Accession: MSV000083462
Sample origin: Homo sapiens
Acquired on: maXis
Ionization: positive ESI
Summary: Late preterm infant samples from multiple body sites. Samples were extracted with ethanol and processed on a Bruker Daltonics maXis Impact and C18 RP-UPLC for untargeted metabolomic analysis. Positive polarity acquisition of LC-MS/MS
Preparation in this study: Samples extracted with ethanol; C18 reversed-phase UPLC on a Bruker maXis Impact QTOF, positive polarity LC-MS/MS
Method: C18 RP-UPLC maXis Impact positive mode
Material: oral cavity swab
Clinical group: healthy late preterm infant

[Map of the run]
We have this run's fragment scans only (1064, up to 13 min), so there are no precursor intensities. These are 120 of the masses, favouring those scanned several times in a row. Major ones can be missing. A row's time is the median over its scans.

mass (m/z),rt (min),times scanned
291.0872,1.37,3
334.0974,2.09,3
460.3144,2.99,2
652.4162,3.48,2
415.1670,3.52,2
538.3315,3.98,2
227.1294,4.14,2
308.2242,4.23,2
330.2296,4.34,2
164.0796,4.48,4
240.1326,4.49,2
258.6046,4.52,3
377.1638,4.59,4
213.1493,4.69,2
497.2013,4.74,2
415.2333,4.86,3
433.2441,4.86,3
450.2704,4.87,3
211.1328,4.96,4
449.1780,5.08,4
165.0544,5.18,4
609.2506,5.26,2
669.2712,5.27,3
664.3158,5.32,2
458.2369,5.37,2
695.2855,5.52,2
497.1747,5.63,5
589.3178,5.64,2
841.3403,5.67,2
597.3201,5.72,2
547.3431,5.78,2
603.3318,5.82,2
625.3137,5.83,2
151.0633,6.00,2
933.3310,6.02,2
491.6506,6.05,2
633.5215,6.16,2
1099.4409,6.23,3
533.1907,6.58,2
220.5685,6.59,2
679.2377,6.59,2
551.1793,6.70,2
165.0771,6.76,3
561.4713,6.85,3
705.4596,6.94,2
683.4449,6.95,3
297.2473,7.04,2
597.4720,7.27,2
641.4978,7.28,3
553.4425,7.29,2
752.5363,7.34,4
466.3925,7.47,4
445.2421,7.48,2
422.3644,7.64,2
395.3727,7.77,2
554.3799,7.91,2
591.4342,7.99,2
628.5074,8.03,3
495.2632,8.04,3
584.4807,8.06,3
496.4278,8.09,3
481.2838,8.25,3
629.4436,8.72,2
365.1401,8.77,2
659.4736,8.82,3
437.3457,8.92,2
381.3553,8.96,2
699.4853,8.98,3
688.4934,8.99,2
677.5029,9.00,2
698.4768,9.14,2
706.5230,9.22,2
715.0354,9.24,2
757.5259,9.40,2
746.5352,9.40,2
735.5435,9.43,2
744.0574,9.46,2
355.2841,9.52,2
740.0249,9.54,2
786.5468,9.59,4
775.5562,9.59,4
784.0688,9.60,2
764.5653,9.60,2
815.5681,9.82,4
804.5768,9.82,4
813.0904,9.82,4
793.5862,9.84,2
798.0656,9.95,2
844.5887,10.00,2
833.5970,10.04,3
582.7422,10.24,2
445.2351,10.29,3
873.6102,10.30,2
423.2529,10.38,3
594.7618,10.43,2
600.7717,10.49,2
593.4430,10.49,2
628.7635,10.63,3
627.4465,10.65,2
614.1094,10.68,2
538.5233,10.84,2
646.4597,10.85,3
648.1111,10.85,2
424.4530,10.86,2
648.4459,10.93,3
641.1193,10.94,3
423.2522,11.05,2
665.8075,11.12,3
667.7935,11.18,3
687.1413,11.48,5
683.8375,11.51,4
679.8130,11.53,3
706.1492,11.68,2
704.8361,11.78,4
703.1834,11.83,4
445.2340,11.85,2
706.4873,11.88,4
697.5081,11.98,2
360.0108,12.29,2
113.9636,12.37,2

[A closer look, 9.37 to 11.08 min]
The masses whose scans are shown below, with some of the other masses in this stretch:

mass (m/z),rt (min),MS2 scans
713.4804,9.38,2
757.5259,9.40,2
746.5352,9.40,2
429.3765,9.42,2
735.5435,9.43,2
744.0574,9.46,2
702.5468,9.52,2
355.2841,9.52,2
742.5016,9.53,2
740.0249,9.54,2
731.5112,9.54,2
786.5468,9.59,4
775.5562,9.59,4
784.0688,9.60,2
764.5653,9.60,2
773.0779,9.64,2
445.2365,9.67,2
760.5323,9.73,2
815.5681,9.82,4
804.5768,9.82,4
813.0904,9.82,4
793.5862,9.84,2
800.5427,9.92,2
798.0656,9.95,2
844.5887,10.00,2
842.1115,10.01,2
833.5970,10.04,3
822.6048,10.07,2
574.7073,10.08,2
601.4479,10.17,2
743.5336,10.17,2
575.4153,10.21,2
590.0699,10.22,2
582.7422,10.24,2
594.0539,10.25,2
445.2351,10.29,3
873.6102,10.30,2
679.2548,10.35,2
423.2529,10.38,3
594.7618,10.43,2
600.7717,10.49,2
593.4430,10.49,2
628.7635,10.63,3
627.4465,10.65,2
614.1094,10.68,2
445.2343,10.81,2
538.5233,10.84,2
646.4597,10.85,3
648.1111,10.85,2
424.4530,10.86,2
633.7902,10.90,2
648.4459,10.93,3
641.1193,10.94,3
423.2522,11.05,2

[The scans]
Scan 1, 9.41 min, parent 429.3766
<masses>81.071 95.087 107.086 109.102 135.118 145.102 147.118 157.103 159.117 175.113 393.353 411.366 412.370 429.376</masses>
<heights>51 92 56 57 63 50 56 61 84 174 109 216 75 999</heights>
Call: [M+H]+ of C29H48O2; a weak lead is CCC(CCC(C)C1CCC2C3C(=O)C=C4CC(O)CCC4(C)C3CCC12C)C(C)C or something close to it. Likely class: Steroids and steroid derivatives.
Structure candidates for C29H48O2 [M+H]+, most likely first: 35% CCC(CCC(C)C1CCC2C3C(=O)C=C4CC(O)CCC4(C)C3CCC12C)C(C)C; 7% CCC(CCC(C)C1CCC2C3C(C=O)=C4CC(O)CCC4(C)C3CCC12C)C(C)C; 5% Stigmastane-3,6-dione, CCC(CCC(C)C1CCC2C3CC(=O)C4CC(=O)CCC4(C)C3CCC12C)C(C)C; 53% other
Assigned peaks: 429.376 precursor; 411.366 C29H47O+ loss of H2O; 393.353 C29H45+ loss of 2 H2O; 175.113 C12H15O+; 159.117 C12H15+; 157.103 C12H13+; 147.118 C11H15+; 145.102 C11H13+; 135.118 C10H15+; 109.102 C8H13+; 107.086 C8H11+; 95.087 C7H11+; 81.071 C6H9+

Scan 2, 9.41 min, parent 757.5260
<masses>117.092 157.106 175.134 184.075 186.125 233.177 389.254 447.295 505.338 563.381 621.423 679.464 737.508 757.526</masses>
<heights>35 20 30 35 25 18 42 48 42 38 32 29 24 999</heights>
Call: Tentative composition C42H75N2NaO6P+. Another ion of the same compound would help confirm this.
Assigned peaks: 757.526 precursor; 447.295 C20H45N2NaO5P+; 186.125 C11H17NNa+; 175.134 C9H19O3+; 117.092 C6H13O2+

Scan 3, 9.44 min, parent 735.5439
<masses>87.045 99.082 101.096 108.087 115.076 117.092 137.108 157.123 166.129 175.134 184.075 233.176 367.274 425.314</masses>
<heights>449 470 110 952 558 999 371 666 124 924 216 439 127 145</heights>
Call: Tentative composition C42H76N2O6P+. This scan alone may not settle the call.
Assigned peaks: 175.134 C9H19O3+; 157.123 C9H17O2+; 137.108 C8H13N2+; 117.092 C6H13O2+; 115.076 C6H11O2+; 101.096 C6H13O+; 99.082 C6H11O+; 87.045 C4H7O2+

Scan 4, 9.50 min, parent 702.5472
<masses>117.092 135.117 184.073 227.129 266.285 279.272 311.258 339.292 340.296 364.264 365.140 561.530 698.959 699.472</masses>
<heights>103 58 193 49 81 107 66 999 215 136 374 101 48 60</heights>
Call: Tentative composition C39H77NO7P+. Likely class: Glycerophospholipids. This scan alone may not settle the call.
Assigned peaks: 561.530 C37H69O3+; 339.292 C21H39O3+; 311.258 C19H35O3+; 279.272 C19H35O+; 266.285 C18H36N+; 227.129 C12H19O4+; 184.073 C5H15NO4P+; 135.117 C10H15+; 117.092 C6H13O2+

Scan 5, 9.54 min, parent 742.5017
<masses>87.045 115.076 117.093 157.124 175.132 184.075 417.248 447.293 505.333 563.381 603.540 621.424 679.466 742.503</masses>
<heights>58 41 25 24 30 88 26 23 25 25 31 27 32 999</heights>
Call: Tentative formulas, best first: C40H73NO9P+, score 0.11. Fragments with one fitting formula: 87.045 C4H7O2+.

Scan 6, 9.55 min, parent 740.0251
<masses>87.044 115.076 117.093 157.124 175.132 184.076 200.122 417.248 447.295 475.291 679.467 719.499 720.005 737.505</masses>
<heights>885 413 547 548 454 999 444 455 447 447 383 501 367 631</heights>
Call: Fragments with one fitting formula: 87.044 C4H7O2+.

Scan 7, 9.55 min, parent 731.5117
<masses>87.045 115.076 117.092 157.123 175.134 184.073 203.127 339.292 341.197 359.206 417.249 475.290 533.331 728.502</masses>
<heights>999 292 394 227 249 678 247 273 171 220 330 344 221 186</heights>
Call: Tentative formulas, best first: C43H71O9+, score 0.42. Fragments with one fitting formula: 87.045 C4H7O2+.

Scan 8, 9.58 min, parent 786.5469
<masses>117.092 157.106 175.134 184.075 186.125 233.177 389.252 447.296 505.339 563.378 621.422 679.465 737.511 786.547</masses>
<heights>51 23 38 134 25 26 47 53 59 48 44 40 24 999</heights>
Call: Tentative composition C44H78NNaO7P+. Another ion of the same compound would help confirm this.
Assigned peaks: 786.547 precursor; 233.177 C12H25O4+; 186.125 C11H17NNa+; 175.134 C9H19O3+; 117.092 C6H13O2+

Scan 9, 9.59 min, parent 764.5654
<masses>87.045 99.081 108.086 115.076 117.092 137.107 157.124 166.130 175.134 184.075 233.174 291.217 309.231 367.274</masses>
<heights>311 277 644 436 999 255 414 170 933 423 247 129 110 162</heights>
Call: Tentatively the lipid PC O-36:6 (C44H78NO7P, [M+H]+). This scan alone may not settle the call.
Assigned peaks: 233.174 C12H25O4+; 175.134 C9H19O3+; 157.124 C9H17O2+; 117.092 C6H13O2+; 115.076 C6H11O2+; 99.081 C6H11O+; 87.045 C4H7O2+

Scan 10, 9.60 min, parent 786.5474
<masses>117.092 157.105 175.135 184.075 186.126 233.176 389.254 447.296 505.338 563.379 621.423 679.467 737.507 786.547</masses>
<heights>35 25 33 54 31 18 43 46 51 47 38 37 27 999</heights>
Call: Elutes with scan 9, and the two masses fit one molecule, C44H78NO7P, as [M+H]+ there and [M+Na]+ here. So this ion is probably C44H78NNaO7P+.
Assigned peaks: 786.547 precursor; 621.423 C34H63NaO6P+; 233.176 C12H25O4+; 186.126 C11H17NNa+; 175.135 C9H19O3+; 117.092 C6H13O2+

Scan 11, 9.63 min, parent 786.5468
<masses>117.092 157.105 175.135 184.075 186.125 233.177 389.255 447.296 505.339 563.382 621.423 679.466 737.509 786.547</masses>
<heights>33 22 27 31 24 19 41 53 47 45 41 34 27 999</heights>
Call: Comes out with scan 9, and the two masses fit one molecule, C44H78NO7P, as [M+H]+ there and [M+Na]+ here. That would make the ion C44H78NNaO7P+.
Assigned peaks: 786.547 precursor; 621.423 C34H63NaO6P+; 233.177 C12H25O4+; 186.125 C11H17NNa+; 175.135 C9H19O3+; 117.092 C6H13O2+

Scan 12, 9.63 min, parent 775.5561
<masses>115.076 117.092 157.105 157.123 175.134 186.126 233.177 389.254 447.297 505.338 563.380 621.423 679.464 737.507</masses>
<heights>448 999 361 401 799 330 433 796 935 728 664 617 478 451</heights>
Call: No confident match or formula.

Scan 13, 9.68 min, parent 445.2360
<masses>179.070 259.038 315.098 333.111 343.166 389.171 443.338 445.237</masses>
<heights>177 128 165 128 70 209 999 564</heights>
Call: Tentative composition C20H39NaO7P+.

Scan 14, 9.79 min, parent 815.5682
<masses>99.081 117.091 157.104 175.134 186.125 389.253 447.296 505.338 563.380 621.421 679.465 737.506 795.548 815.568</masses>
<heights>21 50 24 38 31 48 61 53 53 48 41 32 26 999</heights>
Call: Tentative composition C46H81NaO8P+. Another ion of the same compound would help confirm this.

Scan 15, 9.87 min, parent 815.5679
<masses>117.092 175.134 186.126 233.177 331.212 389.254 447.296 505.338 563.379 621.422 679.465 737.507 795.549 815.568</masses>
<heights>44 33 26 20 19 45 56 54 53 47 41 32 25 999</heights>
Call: Tentative composition C46H81NaO8P+. Another ion of the same compound would help confirm this.

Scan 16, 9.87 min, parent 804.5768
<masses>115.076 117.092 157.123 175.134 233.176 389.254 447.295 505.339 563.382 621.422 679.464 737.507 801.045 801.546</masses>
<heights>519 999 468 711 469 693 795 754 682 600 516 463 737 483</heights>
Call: Unknown.

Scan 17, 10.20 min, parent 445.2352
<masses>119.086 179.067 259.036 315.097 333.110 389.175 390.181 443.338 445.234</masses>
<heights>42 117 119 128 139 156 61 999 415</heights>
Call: Tentative composition C20H39NaO7P+.

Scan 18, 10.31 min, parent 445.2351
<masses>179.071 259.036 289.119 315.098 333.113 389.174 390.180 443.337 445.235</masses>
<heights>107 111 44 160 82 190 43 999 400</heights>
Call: Tentative composition C20H39NaO7P+.

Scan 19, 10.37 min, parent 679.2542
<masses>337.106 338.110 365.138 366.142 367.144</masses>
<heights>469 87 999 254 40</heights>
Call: Tentative formulas, best first: C40H39O10+, score 0.12.

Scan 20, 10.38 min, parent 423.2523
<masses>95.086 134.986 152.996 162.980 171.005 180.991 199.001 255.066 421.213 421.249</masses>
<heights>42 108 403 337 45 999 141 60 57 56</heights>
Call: Ion C20H40O7P+, likely [M+H]+ of C20H39O7P; structure open. This scan alone may not settle the call.
Structure candidates for C20H39O7P [M+H]+, most likely first: 30% dibutyl 2-dibutoxyphosphorylbutanedioate, CCCCOC(=O)CC(C(=O)OCCCC)P(=O)(OCCCC)OCCCC; 11% (1,4-dioctoxy-1,4-dioxobutan-2-yl)phosphonic acid, CCCCCCCCOC(=O)CC(C(=O)OCCCCCCCC)P(=O)(O)O; 59% other
Assigned peaks: 255.066 C8H16O7P+; 199.001 C4H8O7P+; 180.991 C4H6O6P+; 171.005 C3H8O6P+; 162.980 C4H4O5P+; 152.996 C3H6O5P+; 134.986 C3H4O4P+; 95.086 C7H11+

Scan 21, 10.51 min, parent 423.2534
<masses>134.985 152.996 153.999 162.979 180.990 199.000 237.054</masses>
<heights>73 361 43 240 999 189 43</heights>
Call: Ion C20H40O7P+, likely [M+H]+ of C20H39O7P; structure open. This scan alone may not settle the call.
Structure candidates for C20H39O7P [M+H]+, most likely first: 30% dibutyl 2-dibutoxyphosphorylbutanedioate, CCCCOC(=O)CC(C(=O)OCCCC)P(=O)(OCCCC)OCCCC; 11% (1,4-dioctoxy-1,4-dioxobutan-2-yl)phosphonic acid, CCCCCCCCOC(=O)CC(C(=O)OCCCCCCCC)P(=O)(O)O; 59% other
Assigned peaks: 237.054 C8H14O6P+; 199.000 C4H8O7P+; 180.990 C4H6O6P+; 162.979 C4H4O5P+; 152.996 C3H6O5P+; 134.985 C3H4O4P+

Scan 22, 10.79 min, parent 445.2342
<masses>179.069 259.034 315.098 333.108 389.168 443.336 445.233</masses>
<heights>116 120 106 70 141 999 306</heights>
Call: Tentative composition C20H39NaO7P+.

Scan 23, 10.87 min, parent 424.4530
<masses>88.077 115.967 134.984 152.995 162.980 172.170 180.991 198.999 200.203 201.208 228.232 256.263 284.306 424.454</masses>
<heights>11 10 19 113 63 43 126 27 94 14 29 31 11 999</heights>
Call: The ion is C28H58NO+. This scan alone may not settle the call.

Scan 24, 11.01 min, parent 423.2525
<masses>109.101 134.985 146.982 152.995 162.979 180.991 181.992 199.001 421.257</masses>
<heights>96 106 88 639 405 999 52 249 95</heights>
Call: Tentatively dibutyl 2-dibutoxyphosphorylbutanedioate, CCCCOC(=O)CC(C(=O)OCCCC)P(=O)(OCCCC)OCCCC (C20H39O7P, [M+H]+). This scan alone may not settle the call.
Structure candidates for C20H39O7P [M+H]+, most likely first: 58% dibutyl 2-dibutoxyphosphorylbutanedioate, CCCCOC(=O)CC(C(=O)OCCCC)P(=O)(OCCCC)OCCCC; 42% other
Assigned peaks: 199.001 C4H8O7P+; 180.991 C4H6O6P+; 162.979 C4H4O5P+; 152.995 C3H6O5P+; 134.985 C3H4O4P+; 109.101 C8H13+

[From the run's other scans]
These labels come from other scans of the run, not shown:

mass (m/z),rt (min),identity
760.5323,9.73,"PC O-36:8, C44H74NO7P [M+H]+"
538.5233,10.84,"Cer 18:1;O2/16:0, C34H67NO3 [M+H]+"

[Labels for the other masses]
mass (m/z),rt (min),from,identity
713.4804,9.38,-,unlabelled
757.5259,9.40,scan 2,tentatively C42H75N2NaO6P+
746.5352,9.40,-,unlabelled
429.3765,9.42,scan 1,"tentatively CCC(CCC(C)C1CCC2C3C(=O)C=C4CC(O)CCC4(C)C3CCC12C)C(C)C or an isomer, C29H48O2 [M+H]+"
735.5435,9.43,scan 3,tentatively C42H76N2O6P+
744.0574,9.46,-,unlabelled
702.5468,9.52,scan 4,tentatively C39H77NO7P+
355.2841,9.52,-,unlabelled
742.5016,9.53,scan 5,unlabelled
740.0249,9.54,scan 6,unlabelled
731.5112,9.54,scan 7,unlabelled
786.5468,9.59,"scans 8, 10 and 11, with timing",probably [M+Na]+ of the molecule that gives 764.5653 (tentatively PC O-36:6)
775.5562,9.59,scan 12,unlabelled
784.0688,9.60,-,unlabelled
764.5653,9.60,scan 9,"tentatively PC O-36:6, C44H78NO7P [M+H]+"
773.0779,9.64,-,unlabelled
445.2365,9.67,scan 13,tentatively C20H39NaO7P+
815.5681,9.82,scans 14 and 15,tentatively C46H81NaO8P+
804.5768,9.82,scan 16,unlabelled
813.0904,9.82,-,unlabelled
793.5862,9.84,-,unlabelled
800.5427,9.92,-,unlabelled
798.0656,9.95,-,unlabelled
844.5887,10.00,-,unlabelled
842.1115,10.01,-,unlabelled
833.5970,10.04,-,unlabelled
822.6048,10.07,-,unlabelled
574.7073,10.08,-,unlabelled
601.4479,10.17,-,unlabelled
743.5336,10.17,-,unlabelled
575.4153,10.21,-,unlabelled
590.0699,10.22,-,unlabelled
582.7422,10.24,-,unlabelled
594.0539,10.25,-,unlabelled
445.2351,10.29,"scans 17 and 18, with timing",probably [M+Na]+ of the molecule that gives 423.2529 (C20H39O7P)
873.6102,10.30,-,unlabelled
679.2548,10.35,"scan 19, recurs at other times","unlabelled (perhaps background, or a peak's tail)"
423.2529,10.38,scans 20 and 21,probably C20H39O7P [M+H]+
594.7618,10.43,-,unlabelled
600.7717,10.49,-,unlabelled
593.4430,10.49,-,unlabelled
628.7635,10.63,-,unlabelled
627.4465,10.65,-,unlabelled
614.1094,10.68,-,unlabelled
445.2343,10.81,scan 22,tentatively C20H39NaO7P+
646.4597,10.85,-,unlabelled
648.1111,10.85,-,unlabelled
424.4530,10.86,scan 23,probably C28H58NO+
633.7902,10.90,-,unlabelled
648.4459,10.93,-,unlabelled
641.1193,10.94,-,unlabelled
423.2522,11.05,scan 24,"tentatively dibutyl 2-dibutoxyphosphorylbutanedioate, C20H39O7P [M+H]+, usually a lab contaminant"

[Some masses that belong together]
- At 9.60 min, 2 masses probably come from one molecule, tentatively PC O-36:6 (C44H78NO7P): 764.5653 [M+H]+ and 786.5468 [M+Na]+.
- At 10.38 min, 2 masses probably come from one molecule, C20H39O7P: 423.2529 [M+H]+ and 445.2351 [M+Na]+.